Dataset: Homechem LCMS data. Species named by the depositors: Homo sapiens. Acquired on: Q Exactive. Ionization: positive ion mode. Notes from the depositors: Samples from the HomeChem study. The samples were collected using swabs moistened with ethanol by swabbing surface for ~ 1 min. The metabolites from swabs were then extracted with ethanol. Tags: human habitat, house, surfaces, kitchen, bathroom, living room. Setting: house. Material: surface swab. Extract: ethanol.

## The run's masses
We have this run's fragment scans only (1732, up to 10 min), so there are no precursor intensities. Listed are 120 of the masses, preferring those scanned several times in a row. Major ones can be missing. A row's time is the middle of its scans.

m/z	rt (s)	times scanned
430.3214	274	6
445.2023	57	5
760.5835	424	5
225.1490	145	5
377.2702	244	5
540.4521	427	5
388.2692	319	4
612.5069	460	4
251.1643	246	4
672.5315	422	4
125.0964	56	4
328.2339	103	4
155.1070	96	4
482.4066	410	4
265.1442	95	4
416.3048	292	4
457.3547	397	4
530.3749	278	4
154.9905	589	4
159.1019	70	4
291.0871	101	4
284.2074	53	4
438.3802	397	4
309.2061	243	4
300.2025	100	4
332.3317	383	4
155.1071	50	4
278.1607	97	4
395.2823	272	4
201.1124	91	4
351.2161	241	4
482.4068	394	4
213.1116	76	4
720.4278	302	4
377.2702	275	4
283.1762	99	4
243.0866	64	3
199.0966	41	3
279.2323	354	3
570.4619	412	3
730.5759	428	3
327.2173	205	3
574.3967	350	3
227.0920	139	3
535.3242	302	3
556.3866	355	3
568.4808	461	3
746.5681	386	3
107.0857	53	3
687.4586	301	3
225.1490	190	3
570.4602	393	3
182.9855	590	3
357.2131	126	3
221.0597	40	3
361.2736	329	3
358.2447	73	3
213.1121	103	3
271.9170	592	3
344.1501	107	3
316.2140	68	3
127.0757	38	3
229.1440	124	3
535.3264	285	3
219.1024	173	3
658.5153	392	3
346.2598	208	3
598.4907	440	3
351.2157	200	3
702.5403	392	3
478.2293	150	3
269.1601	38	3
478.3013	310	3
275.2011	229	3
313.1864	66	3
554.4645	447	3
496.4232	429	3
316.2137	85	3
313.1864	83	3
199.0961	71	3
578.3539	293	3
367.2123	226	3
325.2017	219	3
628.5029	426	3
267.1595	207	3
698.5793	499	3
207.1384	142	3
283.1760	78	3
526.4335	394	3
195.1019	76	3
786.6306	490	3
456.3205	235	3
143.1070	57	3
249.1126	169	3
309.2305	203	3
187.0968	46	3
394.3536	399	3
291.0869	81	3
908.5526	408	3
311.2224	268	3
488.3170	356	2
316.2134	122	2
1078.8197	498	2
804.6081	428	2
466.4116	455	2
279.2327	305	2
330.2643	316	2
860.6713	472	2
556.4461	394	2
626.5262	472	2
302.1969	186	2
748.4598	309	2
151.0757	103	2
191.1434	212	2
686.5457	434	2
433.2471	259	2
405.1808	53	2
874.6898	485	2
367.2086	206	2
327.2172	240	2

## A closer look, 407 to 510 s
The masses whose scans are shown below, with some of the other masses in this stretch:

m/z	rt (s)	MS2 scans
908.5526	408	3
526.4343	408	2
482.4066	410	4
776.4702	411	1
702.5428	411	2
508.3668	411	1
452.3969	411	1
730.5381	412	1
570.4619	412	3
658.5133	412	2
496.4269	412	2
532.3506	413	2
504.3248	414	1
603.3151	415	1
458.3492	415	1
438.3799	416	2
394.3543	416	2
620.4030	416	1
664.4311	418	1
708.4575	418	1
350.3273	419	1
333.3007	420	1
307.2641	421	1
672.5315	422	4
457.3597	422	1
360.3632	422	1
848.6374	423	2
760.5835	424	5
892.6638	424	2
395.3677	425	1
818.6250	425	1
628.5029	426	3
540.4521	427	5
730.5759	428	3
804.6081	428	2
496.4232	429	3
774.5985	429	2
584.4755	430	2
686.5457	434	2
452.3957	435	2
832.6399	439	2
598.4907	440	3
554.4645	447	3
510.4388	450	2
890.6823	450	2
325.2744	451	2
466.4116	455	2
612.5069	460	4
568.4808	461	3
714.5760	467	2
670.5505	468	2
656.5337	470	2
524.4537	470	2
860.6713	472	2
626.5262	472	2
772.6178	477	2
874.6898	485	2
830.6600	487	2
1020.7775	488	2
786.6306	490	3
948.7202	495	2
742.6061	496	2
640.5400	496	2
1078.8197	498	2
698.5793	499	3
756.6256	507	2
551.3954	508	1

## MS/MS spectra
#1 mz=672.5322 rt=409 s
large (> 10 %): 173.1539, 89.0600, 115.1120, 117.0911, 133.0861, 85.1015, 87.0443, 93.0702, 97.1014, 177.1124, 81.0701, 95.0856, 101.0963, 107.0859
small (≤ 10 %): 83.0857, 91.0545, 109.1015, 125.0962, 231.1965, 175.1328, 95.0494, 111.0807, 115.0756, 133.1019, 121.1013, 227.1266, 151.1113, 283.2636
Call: Fragments with one fitting formula: 173.1539 C10H21O2+, 133.1019 C10H13+, 133.0861 C6H13O3+, 125.0962 C8H13O+, 121.1013 C9H13+, 117.0911 C6H13O2+, 115.1120 C7H15O+, 115.0756 C6H11O2+, 111.0807 C7H11O+, 109.1015 C8H13+, 107.0859 C8H11+, 101.0963 C6H13O+, 97.1014 C7H13+, 95.0856 C7H11+, 95.0494 C6H7O+, 93.0702 C7H9+, 91.0545 C7H7+, 89.0600 C4H9O2+, 87.0443 C4H7O2+, 85.1015 C6H13+, 83.0857 C6H11+, 81.0701 C6H9+. Possible markers: 133.0861 (polyethylene glycol unit), 89.0600 (polyethylene glycol unit). No confident formula. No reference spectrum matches.

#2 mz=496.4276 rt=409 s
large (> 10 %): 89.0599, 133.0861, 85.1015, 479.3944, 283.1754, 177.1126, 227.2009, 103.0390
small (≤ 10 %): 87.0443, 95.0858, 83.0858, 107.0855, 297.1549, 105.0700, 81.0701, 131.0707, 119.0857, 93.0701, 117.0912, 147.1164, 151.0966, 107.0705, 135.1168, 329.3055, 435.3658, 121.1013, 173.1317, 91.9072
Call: Fragments with one fitting formula: 133.0861 C6H13O3+, 103.0390 C4H7O3+, 95.0858 C7H11+, 89.0599 C4H9O2+, 87.0443 C4H7O2+, 85.1015 C6H13+, 83.0858 C6H11+. Possible markers: 133.0861 (polyethylene glycol unit), 89.0599 (polyethylene glycol unit). No confident formula. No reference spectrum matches.

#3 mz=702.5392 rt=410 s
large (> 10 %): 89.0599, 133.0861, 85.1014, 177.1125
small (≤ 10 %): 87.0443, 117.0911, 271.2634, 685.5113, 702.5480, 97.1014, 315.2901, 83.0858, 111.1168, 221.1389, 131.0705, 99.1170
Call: Likely formula C35H72O12 ([M+NH4]+, ion C35H76NO12+). Estimated probability 0.80. Likely class: Organooxygen compounds.
Assigned peaks:
- 85.1014: C6H13+
- 87.0443: C4H7O2+
- 89.0599: C4H9O2+
- 97.1014: C7H13+
- 117.0911: C6H13O2+
- 133.0861: C6H13O3+
- 177.1125: C8H17O4+
- 271.2634: C17H35O2+
- 685.5113: C35H73O12+ loss of NH3
Candidates for C35H72O12 [M+NH4]+, with the chance of each:
- CCCCCCCCCCCCCOCCOCCOCCOCCOCCOCCOCCOCCOCCOCCOCCO: 0.47
- CC(C)CCCCCCCCCCOCCOCCOCCOCCOCCOCCOCCOCCOCCOCCOCCO: 0.04
- not listed: 0.49

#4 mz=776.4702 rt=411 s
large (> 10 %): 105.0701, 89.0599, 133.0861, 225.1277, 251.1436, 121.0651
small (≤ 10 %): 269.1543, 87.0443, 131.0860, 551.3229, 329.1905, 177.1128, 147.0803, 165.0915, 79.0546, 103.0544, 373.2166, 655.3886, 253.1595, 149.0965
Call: Fragments with one fitting formula: 133.0861 C6H13O3+, 131.0860 C10H11+, 121.0651 C8H9O+, 105.0701 C8H9+, 89.0599 C4H9O2+, 87.0443 C4H7O2+. Possible markers: 133.0861 (polyethylene glycol unit), 89.0599 (polyethylene glycol unit). No confident formula. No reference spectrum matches.

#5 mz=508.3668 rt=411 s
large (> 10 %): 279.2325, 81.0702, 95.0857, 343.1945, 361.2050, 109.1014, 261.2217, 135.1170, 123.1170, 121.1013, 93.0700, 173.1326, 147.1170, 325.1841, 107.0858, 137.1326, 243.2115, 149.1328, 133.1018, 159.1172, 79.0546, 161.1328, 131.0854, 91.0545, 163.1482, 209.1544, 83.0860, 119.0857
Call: Likely formula C26H50O6S ([M+NH4]+, ion C26H54NO6S+). Estimated probability 0.81.
Assigned peaks:
- 79.0546: C6H7+
- 81.0702: C6H9+
- 83.0860: C6H11+
- 91.0545: C7H7+
- 93.0700: C7H9+
- 95.0857: C7H11+
- 107.0858: C8H11+
- 109.1014: C8H13+
- 119.0857: C9H11+
- 121.1013: C9H13+
- 123.1170: C9H15+
- 131.0854: C10H11+
- 133.1018: C10H13+
- 135.1170: C10H15+
- 137.1326: C10H17+
- 147.1170: C11H15+
- 149.1328: C11H17+
- 159.1172: C12H15+
- 161.1328: C12H17+
- 163.1482: C12H19+
- 173.1326: C13H17+
- 209.1544: C13H21O2+
- 243.2115: C18H27+
- 261.2217: C18H29O+
- 279.2325: C18H31O2+

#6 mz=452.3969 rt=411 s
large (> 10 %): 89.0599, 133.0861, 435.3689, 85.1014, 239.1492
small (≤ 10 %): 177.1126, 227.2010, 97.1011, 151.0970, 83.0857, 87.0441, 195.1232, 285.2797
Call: Likely CCCCCCCCCCCCCCOCCOCCOCCOCCOCCO or a close isomer (C24H50O6, [M+NH4]+). Estimated probability 0.73. Likely class: Organooxygen compounds.
Assigned peaks:
- 85.1014: C6H13+
- 227.2010: C14H27O2+
- 239.1492: C10H23O6+
- 435.3689: C24H51O6+ loss of NH3

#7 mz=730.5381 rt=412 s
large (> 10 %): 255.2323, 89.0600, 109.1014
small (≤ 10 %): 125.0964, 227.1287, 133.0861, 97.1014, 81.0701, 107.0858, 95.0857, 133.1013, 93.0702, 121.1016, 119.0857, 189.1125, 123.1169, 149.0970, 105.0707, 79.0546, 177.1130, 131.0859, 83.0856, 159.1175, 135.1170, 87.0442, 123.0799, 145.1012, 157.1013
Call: Candidate ion formulas, none certain: C40H77NO8P+ 0.59; C42H72N3O7+ 0.09. If right, neutral C40H76NO8P, [M+H]+. Assuming C40H77NO8P+: assigned product ions: 255.2323 C16H31O2+, 227.1287 C12H19O4+, 133.1013 C10H13+, 125.0964 C8H13O+, 121.1016 C9H13+, 119.0857 C9H11+, 109.1014 C8H13+, 107.0858 C8H11+, 97.1014 C7H13+, 95.0857 C7H11+, 93.0702 C7H9+, 81.0701 C6H9+. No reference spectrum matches.

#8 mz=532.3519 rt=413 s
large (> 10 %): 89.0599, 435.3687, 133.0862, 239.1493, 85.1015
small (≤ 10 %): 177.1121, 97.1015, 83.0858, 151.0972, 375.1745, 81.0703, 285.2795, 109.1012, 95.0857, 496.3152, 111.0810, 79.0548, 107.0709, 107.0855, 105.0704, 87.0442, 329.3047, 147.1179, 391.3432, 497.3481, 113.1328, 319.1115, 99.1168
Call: Tentatively CCCCCCCCCCCCCCOCCOCCOCCOCCOCCOS(=O)(=O)O or a related isomer (C24H50O9S, [M+NH4]+). Estimated probability 0.56. Likely class: Organic sulfuric acids and derivatives.
Assigned peaks:
- 81.0703: C6H9+
- 83.0858: C6H11+
- 85.1015: C6H13+
- 89.0599: C4H9O2+
- 97.1015: C7H13+
- 133.0862: C6H13O3+
- 151.0972: C6H15O4+
- 177.1121: C8H17O4+
- 239.1493: C10H23O6+
- 285.2795: C18H37O2+
- 435.3687: C24H51O6+ loss of H3NO3S

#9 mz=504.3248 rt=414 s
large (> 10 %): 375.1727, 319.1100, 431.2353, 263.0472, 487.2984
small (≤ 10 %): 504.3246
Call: [M+NH4]+ of C29H43O4P; best candidate, uncertain: CC(C)(C)c1cc2c(c(C(C)(C)C)c1)OP(=O)(O)Oc1c(cc(C(C)(C)C)cc1C(C)(C)C)C2. Estimated probability 0.63.
Assigned peaks:
- 263.0472: C13H12O4P+
- 319.1100: C17H20O4P+ loss of C12H27N
- 375.1727: C21H28O4P+ loss of C8H19N
- 431.2353: C25H36O4P+ loss of C4H11N
- 487.2984: C29H44O4P+ loss of NH3
- 504.3246: C29H47NO4P+ (precursor)
Candidates for C29H43O4P [M+NH4]+, with the chance of each:
- CC(C)(C)c1cc2c(c(C(C)(C)C)c1)OP(=O)(O)Oc1c(cc(C(C)(C)C)cc1C(C)(C)C)C2: 0.63
- not listed: 0.37

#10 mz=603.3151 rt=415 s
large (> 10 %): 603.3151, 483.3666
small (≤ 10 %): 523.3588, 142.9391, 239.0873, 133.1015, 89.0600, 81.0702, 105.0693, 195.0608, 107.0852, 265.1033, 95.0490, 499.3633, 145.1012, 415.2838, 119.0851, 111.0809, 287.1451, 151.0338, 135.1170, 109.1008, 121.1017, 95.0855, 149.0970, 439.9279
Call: Mass differences fit SO3 to 523.3588. Fragments with one fitting formula: 133.1015 C10H13+, 107.0852 C8H11+, 105.0693 C8H9+, 89.0600 C4H9O2+, 81.0702 C6H9+. No confident formula. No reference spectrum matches.

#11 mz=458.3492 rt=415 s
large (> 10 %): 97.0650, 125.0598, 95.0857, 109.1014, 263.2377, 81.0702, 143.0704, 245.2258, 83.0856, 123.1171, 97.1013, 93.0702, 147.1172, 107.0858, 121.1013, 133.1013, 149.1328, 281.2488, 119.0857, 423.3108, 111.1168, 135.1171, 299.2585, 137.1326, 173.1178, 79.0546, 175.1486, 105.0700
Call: Likely formula C25H44O6 ([M+NH4]+, ion C25H48NO6+). Estimated probability 0.81.
Assigned peaks:
- 79.0546: C6H7+
- 81.0702: C6H9+
- 83.0856: C6H11+
- 93.0702: C7H9+
- 95.0857: C7H11+
- 97.0650: C6H9O+
- 97.1013: C7H13+
- 105.0700: C8H9+
- 107.0858: C8H11+
- 109.1014: C8H13+
- 111.1168: C8H15+
- 119.0857: C9H11+
- 121.1013: C9H13+
- 123.1171: C9H15+
- 125.0598: C7H9O2+
- 133.1013: C10H13+
- 135.1171: C10H15+
- 137.1326: C10H17+
- 143.0704: C7H11O3+
- 147.1172: C11H15+
- 149.1328: C11H17+
- 173.1178: C9H17O3+
- 175.1486: C13H19+
- 245.2258: C18H29+
- 263.2377: C18H31O+ loss of C7H17NO5
- 281.2488: C18H33O2+ loss of C7H15NO4
- 299.2585: C18H35O3+ loss of C7H13NO3
- 423.3108: C25H43O5+ loss of H2O + NH3

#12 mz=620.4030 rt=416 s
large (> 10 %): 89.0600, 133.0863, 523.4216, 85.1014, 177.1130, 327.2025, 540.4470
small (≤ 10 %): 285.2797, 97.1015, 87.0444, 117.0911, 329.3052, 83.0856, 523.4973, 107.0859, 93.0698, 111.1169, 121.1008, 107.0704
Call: Likely CCCCCCCCCCCCCCOCCOCCOCCOCCOCCOCCOCCOS(=O)(=O)O or a close isomer (C28H58O11S, [M+NH4]+). Estimated probability 0.72. Likely class: Organic sulfuric acids and derivatives.
Assigned peaks:
- 85.1014: C6H13+
- 87.0444: C4H7O2+
- 89.0600: C4H9O2+
- 97.1015: C7H13+
- 117.0911: C6H13O2+
- 133.0863: C6H13O3+
- 177.1130: C8H17O4+
- 285.2797: C18H37O2+
- 327.2025: C14H31O8+
- 329.3052: C20H41O3+
- 523.4216: C28H59O8+ loss of H3NO3S

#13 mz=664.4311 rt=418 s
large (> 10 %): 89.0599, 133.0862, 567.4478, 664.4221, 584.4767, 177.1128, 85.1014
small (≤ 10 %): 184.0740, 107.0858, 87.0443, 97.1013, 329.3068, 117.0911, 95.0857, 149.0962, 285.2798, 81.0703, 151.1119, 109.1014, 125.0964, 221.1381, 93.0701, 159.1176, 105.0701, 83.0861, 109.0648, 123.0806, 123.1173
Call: Tentatively CCCCCCCCCCCCCCOCCOCCOCCOCCOCCOCCOCCOCCOS(=O)(=O)O or a related isomer (C30H62O12S, [M+NH4]+). Estimated probability 0.67. Likely class: Organic sulfuric acids and derivatives.
Assigned peaks:
- 81.0703: C6H9+
- 83.0861: C6H11+
- 85.1014: C6H13+
- 87.0443: C4H7O2+
- 89.0599: C4H9O2+
- 93.0701: C7H9+
- 95.0857: C7H11+
- 97.1013: C7H13+
- 105.0701: C8H9+
- 107.0858: C8H11+
- 109.0648: C7H9O+
- 109.1014: C8H13+
- 117.0911: C6H13O2+
- 125.0964: C8H13O+
- 133.0862: C6H13O3+
- 149.0962: C10H13O+
- 151.1119: C10H15O+
- 159.1176: C12H15+
- 177.1128: C8H17O4+
- 221.1381: C10H21O5+
- 285.2798: C18H37O2+
- 329.3068: C20H41O3+
- 567.4478: C30H63O9+ loss of H3NO3S

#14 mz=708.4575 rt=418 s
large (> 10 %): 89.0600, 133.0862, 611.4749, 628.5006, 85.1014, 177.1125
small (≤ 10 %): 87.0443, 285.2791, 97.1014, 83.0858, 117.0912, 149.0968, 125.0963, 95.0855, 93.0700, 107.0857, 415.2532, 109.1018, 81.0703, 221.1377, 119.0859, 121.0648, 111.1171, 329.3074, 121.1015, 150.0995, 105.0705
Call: Tentatively CCCCCCCCCCCCCCOCCOCCOCCOCCOCCOCCOCCOCCOCCOS(=O)(=O)O or a related isomer (C32H66O13S, [M+NH4]+). Estimated probability 0.57. Likely class: Organic sulfuric acids and derivatives.
Assigned peaks:
- 83.0858: C6H11+
- 85.1014: C6H13+
- 87.0443: C4H7O2+
- 89.0600: C4H9O2+
- 93.0700: C7H9+
- 95.0855: C7H11+
- 97.1014: C7H13+
- 107.0857: C8H11+
- 117.0912: C6H13O2+
- 125.0963: C8H13O+
- 133.0862: C6H13O3+
- 149.0968: C10H13O+
- 177.1125: C8H17O4+
- 285.2791: C18H37O2+
- 611.4749: C32H67O10+ loss of H3NO3S

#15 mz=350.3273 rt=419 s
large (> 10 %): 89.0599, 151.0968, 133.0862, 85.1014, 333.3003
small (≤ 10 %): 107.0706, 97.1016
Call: Tentatively 2-[2-(2-tridecoxyethoxy)ethoxy]ethanol, CCCCCCCCCCCCCOCCOCCOCCO or a related isomer (C19H40O4, [M+NH4]+). Estimated probability 0.55. Likely class: Organooxygen compounds.
Assigned peaks:
- 85.1014: C6H13+
- 107.0706: C4H11O3+
- 151.0968: C6H15O4+ loss of C13H29N
- 333.3003: C19H41O4+ loss of NH3

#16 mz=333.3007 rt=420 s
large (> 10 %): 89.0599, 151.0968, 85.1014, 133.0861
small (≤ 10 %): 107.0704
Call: Elutes with scan 15, and together they fit one molecule, C19H40O4, as [M+NH4]+ there and [M+H]+ here. Tentatively 2-[2-(2-tridecoxyethoxy)ethoxy]ethanol, CCCCCCCCCCCCCOCCOCCOCCO or a related isomer (C19H40O4, [M+H]+). Estimated probability 0.62. Likely class: Organooxygen compounds.
Assigned peaks:
- 85.1014: C6H13+
- 107.0704: C4H11O3+
- 151.0968: C6H15O4+ loss of C13H26

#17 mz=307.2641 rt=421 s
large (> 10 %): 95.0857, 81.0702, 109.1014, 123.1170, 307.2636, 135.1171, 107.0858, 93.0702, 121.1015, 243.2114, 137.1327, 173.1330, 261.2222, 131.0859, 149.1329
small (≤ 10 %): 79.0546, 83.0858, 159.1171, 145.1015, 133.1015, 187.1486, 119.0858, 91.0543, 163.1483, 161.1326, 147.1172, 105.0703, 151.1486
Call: Likely formula C20H34O2 ([M+H]+, ion C20H35O2+). Estimated probability 0.97. Likely class: Fatty Acyls.
Assigned peaks:
- 79.0546: C6H7+
- 81.0702: C6H9+
- 83.0858: C6H11+
- 91.0543: C7H7+
- 93.0702: C7H9+
- 95.0857: C7H11+
- 105.0703: C8H9+
- 107.0858: C8H11+
- 109.1014: C8H13+ loss of C12H22O2
- 119.0858: C9H11+ loss of C11H24O2
- 121.1015: C9H13+ loss of C11H22O2
- 123.1170: C9H15+ loss of C11H20O2
- 131.0859: C10H11+
- 133.1015: C10H13+ loss of C10H22O2
- 135.1171: C10H15+ loss of C10H20O2
- 137.1327: C10H17+ loss of C10H18O2
- 145.1015: C11H13+
- 147.1172: C11H15+ loss of C9H20O2
- 149.1329: C11H17+ loss of C9H18O2
- 151.1486: C11H19+ loss of C9H16O2
- 159.1171: C12H15+
- 161.1326: C12H17+ loss of C8H18O2
- 163.1483: C12H19+ loss of C8H16O2
- 243.2114: C18H27+
- 261.2222: C18H29O+ loss of C2H6O
- 307.2636: C20H35O2+ (precursor)

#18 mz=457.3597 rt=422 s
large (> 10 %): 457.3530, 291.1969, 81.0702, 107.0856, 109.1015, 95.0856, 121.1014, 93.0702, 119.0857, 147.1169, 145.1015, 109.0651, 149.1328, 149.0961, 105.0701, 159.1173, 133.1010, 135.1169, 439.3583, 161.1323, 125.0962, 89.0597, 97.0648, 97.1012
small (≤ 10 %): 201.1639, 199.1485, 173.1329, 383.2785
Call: Fragments with one fitting formula: 173.1329 C13H17+, 161.1323 C12H17+, 159.1173 C12H15+, 149.1328 C11H17+, 147.1169 C11H15+, 145.1015 C11H13+, 135.1169 C10H15+, 133.1010 C10H13+, 125.0962 C8H13O+, 121.1014 C9H13+, 119.0857 C9H11+, 109.1015 C8H13+, 109.0651 C7H9O+, 107.0856 C8H11+, 105.0701 C8H9+, 97.1012 C7H13+, 97.0648 C6H9O+, 95.0856 C7H11+, 93.0702 C7H9+, 89.0597 C4H9O2+, 81.0702 C6H9+. Possible markers: 89.0597 (polyethylene glycol unit). No confident formula. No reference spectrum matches.

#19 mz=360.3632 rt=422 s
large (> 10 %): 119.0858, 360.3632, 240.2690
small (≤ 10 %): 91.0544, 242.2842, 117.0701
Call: Tentatively (4-ethylphenyl)methyl-dimethyl-tetradecylazanium, CCCCCCCCCCCCCC[N+](C)(C)Cc1ccc(CC)cc1 or a related isomer (C25H46N, [M]+). Estimated probability 0.62. Likely class: Benzene and substituted derivatives.
Assigned peaks:
- 91.0544: C7H7+
- 119.0858: C9H11+
- 240.2690: C16H34N+ loss of C9H12
- 360.3632: C25H46N+ (precursor)

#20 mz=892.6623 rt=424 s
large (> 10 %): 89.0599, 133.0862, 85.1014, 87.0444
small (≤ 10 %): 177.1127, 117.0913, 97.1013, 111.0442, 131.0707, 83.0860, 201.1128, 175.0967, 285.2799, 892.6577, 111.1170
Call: Tentatively CCCCCCCCCCCCCCOCCOCCOCCOCCOCCOCCOCCOCCOCCOCCOCCOCCOCCOCCOCCO or a related isomer (C44H90O16, [M+NH4]+). Estimated probability 0.52.
Assigned peaks:
- 85.1014: C6H13+
- 87.0444: C4H7O2+
- 89.0599: C4H9O2+
- 97.1013: C7H13+
- 117.0913: C6H13O2+
- 133.0862: C6H13O3+
- 177.1127: C8H17O4+
- 892.6577: C44H94NO16+ (precursor)
Candidates for C44H90O16 [M+NH4]+, with the chance of each:
- CCCCCCCCCCCCCCOCCOCCOCCOCCOCCOCCOCCOCCOCCOCCOCCOCCOCCOCCOCCO: 0.33
- not listed: 0.67

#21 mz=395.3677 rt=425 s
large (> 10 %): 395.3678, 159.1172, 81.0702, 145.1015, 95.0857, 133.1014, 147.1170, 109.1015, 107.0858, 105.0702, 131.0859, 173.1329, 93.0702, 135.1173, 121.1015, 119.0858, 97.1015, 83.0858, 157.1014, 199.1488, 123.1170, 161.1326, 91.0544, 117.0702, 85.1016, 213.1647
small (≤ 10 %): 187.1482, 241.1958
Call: Likely formula C29H50O2 ([M+H-2H2O]+, ion C29H47+). Estimated probability 0.85. Likely class: Steroids and steroid derivatives.
Assigned peaks:
- 81.0702: C6H9+
- 83.0858: C6H11+
- 85.1016: C6H13+
- 91.0544: C7H7+
- 93.0702: C7H9+
- 95.0857: C7H11+
- 97.1015: C7H13+
- 105.0702: C8H9+
- 107.0858: C8H11+
- 109.1015: C8H13+
- 117.0702: C9H9+
- 119.0858: C9H11+
- 121.1015: C9H13+
- 123.1170: C9H15+
- 131.0859: C10H11+
- 133.1014: C10H13+
- 135.1173: C10H15+
- 145.1015: C11H13+
- 147.1170: C11H15+
- 157.1014: C12H13+
- 159.1172: C12H15+
- 161.1326: C12H17+
- 173.1329: C13H17+
- 187.1482: C14H19+
- 199.1488: C15H19+ loss of C14H28
- 213.1647: C16H21+ loss of C13H26
- 241.1958: C18H25+ loss of C11H22
- 395.3678: C29H47+ (precursor)

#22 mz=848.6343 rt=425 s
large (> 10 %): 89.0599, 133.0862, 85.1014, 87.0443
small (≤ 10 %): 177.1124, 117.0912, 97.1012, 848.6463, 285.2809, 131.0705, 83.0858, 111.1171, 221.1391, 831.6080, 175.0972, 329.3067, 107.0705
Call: Likely formula C42H86O15 ([M+NH4]+, ion C42H90NO15+). Estimated probability 0.79. Likely class: Organooxygen compounds.
Assigned peaks:
- 85.1014: C6H13+
- 87.0443: C4H7O2+
- 89.0599: C4H9O2+
- 97.1012: C7H13+
- 117.0912: C6H13O2+
- 133.0862: C6H13O3+
- 177.1124: C8H17O4+
Candidates for C42H86O15 [M+NH4]+, with the chance of each:
- CCCCCCCCCCCCCCOCCOCCOCCOCCOCCOCCOCCOCCOCCOCCOCCOCCOCCOCCO: 0.47
- not listed: 0.53

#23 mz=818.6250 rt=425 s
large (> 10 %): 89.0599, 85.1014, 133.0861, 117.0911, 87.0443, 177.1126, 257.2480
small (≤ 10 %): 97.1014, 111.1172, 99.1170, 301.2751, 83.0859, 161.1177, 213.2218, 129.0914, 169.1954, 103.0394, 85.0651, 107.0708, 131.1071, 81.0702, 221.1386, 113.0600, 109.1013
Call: Likely formula C41H84O14 ([M+NH4]+, ion C41H88NO14+). Estimated probability 0.81.
Assigned peaks:
- 83.0859: C6H11+
- 85.1014: C6H13+
- 87.0443: C4H7O2+
- 89.0599: C4H9O2+
- 97.1014: C7H13+
- 99.1170: C7H15+
- 111.1172: C8H15+
- 117.0911: C6H13O2+
- 133.0861: C6H13O3+
- 161.1177: C8H17O3+
- 177.1126: C8H17O4+
- 257.2480: C16H33O2+
- 301.2751: C18H37O3+
Candidates for C41H84O14 [M+NH4]+, with the chance of each:
- CCCCCCCCCCCCCCCOCCOCCOCCOCCOCCOCCOCCOCCOCCOCCOCCOCCOCCO: 0.50
- not listed: 0.50

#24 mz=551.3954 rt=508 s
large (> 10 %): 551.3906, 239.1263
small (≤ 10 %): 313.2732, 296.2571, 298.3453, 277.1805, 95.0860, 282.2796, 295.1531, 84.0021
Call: Ion formula probably C30H56NaO7+.
Assigned peaks:
- 95.0860: C7H11+
- 239.1263: C11H20NaO4+
- 277.1805: C17H25O3+
- 313.2732: C19H37O3+
- 551.3906: C30H56NaO7+ (precursor)

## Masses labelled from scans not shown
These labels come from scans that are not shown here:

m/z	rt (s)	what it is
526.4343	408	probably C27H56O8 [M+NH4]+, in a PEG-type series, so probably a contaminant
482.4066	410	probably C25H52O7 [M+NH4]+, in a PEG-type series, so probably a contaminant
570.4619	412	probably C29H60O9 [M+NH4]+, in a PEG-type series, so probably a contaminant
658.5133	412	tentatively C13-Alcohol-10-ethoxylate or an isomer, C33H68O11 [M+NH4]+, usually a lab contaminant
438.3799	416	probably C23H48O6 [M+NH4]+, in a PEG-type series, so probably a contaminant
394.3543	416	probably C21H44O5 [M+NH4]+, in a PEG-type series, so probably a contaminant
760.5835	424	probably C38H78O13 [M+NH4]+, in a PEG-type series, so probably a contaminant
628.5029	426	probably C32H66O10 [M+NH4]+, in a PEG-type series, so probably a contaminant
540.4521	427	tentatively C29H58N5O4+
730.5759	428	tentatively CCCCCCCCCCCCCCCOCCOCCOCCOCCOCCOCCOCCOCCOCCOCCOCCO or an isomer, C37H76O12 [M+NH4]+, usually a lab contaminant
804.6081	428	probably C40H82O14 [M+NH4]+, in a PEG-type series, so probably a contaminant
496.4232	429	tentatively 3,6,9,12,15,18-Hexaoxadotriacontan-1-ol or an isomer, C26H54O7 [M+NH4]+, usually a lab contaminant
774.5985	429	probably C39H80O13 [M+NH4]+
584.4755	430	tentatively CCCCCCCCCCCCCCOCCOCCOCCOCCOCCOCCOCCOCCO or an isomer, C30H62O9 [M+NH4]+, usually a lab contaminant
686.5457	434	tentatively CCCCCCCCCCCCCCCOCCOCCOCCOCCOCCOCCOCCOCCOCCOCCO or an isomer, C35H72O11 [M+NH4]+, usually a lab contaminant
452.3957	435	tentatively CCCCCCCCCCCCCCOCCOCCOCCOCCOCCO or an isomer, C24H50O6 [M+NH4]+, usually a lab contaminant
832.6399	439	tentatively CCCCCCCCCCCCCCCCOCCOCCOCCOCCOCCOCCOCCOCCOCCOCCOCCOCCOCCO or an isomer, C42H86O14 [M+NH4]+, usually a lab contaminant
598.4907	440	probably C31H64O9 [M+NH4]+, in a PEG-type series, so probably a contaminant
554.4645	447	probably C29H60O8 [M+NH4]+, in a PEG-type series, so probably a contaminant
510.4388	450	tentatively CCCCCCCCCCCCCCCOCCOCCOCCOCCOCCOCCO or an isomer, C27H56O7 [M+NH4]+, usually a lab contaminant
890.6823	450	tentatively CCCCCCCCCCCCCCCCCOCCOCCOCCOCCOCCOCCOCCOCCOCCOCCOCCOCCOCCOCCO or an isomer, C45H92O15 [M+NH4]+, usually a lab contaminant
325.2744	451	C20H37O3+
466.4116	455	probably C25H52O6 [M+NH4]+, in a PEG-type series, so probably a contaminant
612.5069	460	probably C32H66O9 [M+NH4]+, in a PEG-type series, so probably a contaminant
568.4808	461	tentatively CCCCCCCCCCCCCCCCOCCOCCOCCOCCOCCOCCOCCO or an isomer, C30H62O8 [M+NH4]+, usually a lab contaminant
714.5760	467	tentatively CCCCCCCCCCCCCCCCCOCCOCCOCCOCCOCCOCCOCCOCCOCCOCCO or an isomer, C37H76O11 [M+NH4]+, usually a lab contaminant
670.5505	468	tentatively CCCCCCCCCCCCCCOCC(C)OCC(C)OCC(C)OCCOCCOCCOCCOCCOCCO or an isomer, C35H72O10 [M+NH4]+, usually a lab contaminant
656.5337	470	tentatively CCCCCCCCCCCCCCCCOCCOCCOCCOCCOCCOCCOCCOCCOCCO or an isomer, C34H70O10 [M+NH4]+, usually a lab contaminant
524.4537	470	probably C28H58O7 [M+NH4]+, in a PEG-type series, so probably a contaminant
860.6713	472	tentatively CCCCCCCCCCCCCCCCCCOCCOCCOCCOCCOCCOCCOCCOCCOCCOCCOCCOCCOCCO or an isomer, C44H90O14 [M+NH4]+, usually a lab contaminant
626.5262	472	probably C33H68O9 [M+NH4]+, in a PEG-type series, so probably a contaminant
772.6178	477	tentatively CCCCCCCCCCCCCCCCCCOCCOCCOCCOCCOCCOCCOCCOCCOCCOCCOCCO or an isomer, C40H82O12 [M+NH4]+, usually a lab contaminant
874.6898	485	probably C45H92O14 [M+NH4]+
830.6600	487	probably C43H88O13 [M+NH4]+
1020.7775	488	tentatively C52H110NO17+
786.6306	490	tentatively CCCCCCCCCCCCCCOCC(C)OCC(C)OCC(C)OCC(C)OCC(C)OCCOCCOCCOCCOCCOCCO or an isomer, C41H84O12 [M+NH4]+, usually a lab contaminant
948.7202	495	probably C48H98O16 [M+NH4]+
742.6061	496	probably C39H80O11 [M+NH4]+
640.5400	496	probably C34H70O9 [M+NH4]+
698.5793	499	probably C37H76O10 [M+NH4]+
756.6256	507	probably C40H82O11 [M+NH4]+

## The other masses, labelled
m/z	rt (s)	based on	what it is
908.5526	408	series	likely an ethoxylated polymer, one of a series 44.026 Da apart in neutral mass
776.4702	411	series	likely an ethoxylated polymer, one of a series 44.026 Da apart in neutral mass
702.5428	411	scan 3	probably C35H72O12 [M+NH4]+
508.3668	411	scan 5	probably C26H50O6S [M+NH4]+
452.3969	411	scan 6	likely CCCCCCCCCCCCCCOCCOCCOCCOCCOCCO or an isomer, C24H50O6 [M+NH4]+, usually a lab contaminant
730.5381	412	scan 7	unlabelled
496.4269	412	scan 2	unlabelled
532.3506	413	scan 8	tentatively CCCCCCCCCCCCCCOCCOCCOCCOCCOCCOS(=O)(=O)O or an isomer, C24H50O9S [M+NH4]+, usually a lab contaminant
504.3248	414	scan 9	tentatively CC(C)(C)c1cc2c(c(C(C)(C)C)c1)OP(=O)(O)Oc1c(cc(C(C)(C)C)cc1C(C)(C)C)C2, C29H43O4P [M+NH4]+, usually a lab contaminant
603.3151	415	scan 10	unlabelled
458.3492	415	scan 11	probably C25H44O6 [M+NH4]+
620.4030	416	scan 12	likely CCCCCCCCCCCCCCOCCOCCOCCOCCOCCOCCOCCOS(=O)(=O)O or an isomer, C28H58O11S [M+NH4]+, usually a lab contaminant
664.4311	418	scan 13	tentatively CCCCCCCCCCCCCCOCCOCCOCCOCCOCCOCCOCCOCCOS(=O)(=O)O or an isomer, C30H62O12S [M+NH4]+, usually a lab contaminant
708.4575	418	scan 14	tentatively CCCCCCCCCCCCCCOCCOCCOCCOCCOCCOCCOCCOCCOCCOS(=O)(=O)O or an isomer, C32H66O13S [M+NH4]+, usually a lab contaminant
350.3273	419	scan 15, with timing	probably [M+NH4]+ of the molecule that gives 333.3007 (tentatively 2-[2-(2-tridecoxyethoxy)ethoxy]ethanol or an isomer), usually a lab contaminant
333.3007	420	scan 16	tentatively 2-[2-(2-tridecoxyethoxy)ethoxy]ethanol or an isomer, C19H40O4 [M+H]+, usually a lab contaminant
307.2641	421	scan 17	probably C20H34O2 [M+H]+
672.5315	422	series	likely an ethoxylated polymer, one of a series 44.026 Da apart in neutral mass
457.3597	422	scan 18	unlabelled
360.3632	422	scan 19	tentatively (4-ethylphenyl)methyl-dimethyl-tetradecylazanium or an isomer, C25H46N [M]+, usually a lab contaminant
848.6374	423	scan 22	probably C42H86O15 [M+NH4]+, in a PEG-type series, so probably a contaminant
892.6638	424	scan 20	tentatively CCCCCCCCCCCCCCOCCOCCOCCOCCOCCOCCOCCOCCOCCOCCOCCOCCOCCOCCOCCO or an isomer, C44H90O16 [M+NH4]+, usually a lab contaminant
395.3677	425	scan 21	probably C29H50O2 [M+H-2H2O]+
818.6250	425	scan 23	probably C41H84O14 [M+NH4]+
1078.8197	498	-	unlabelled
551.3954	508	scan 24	tentatively C30H56NaO7+

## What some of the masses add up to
- At 420 s, 2 masses probably come from one molecule, tentatively 2-[2-(2-tridecoxyethoxy)ethoxy]ethanol or an isomer (C19H40O4), usually a lab contaminant: 333.3007 [M+H]+ and 350.3273 [M+NH4]+.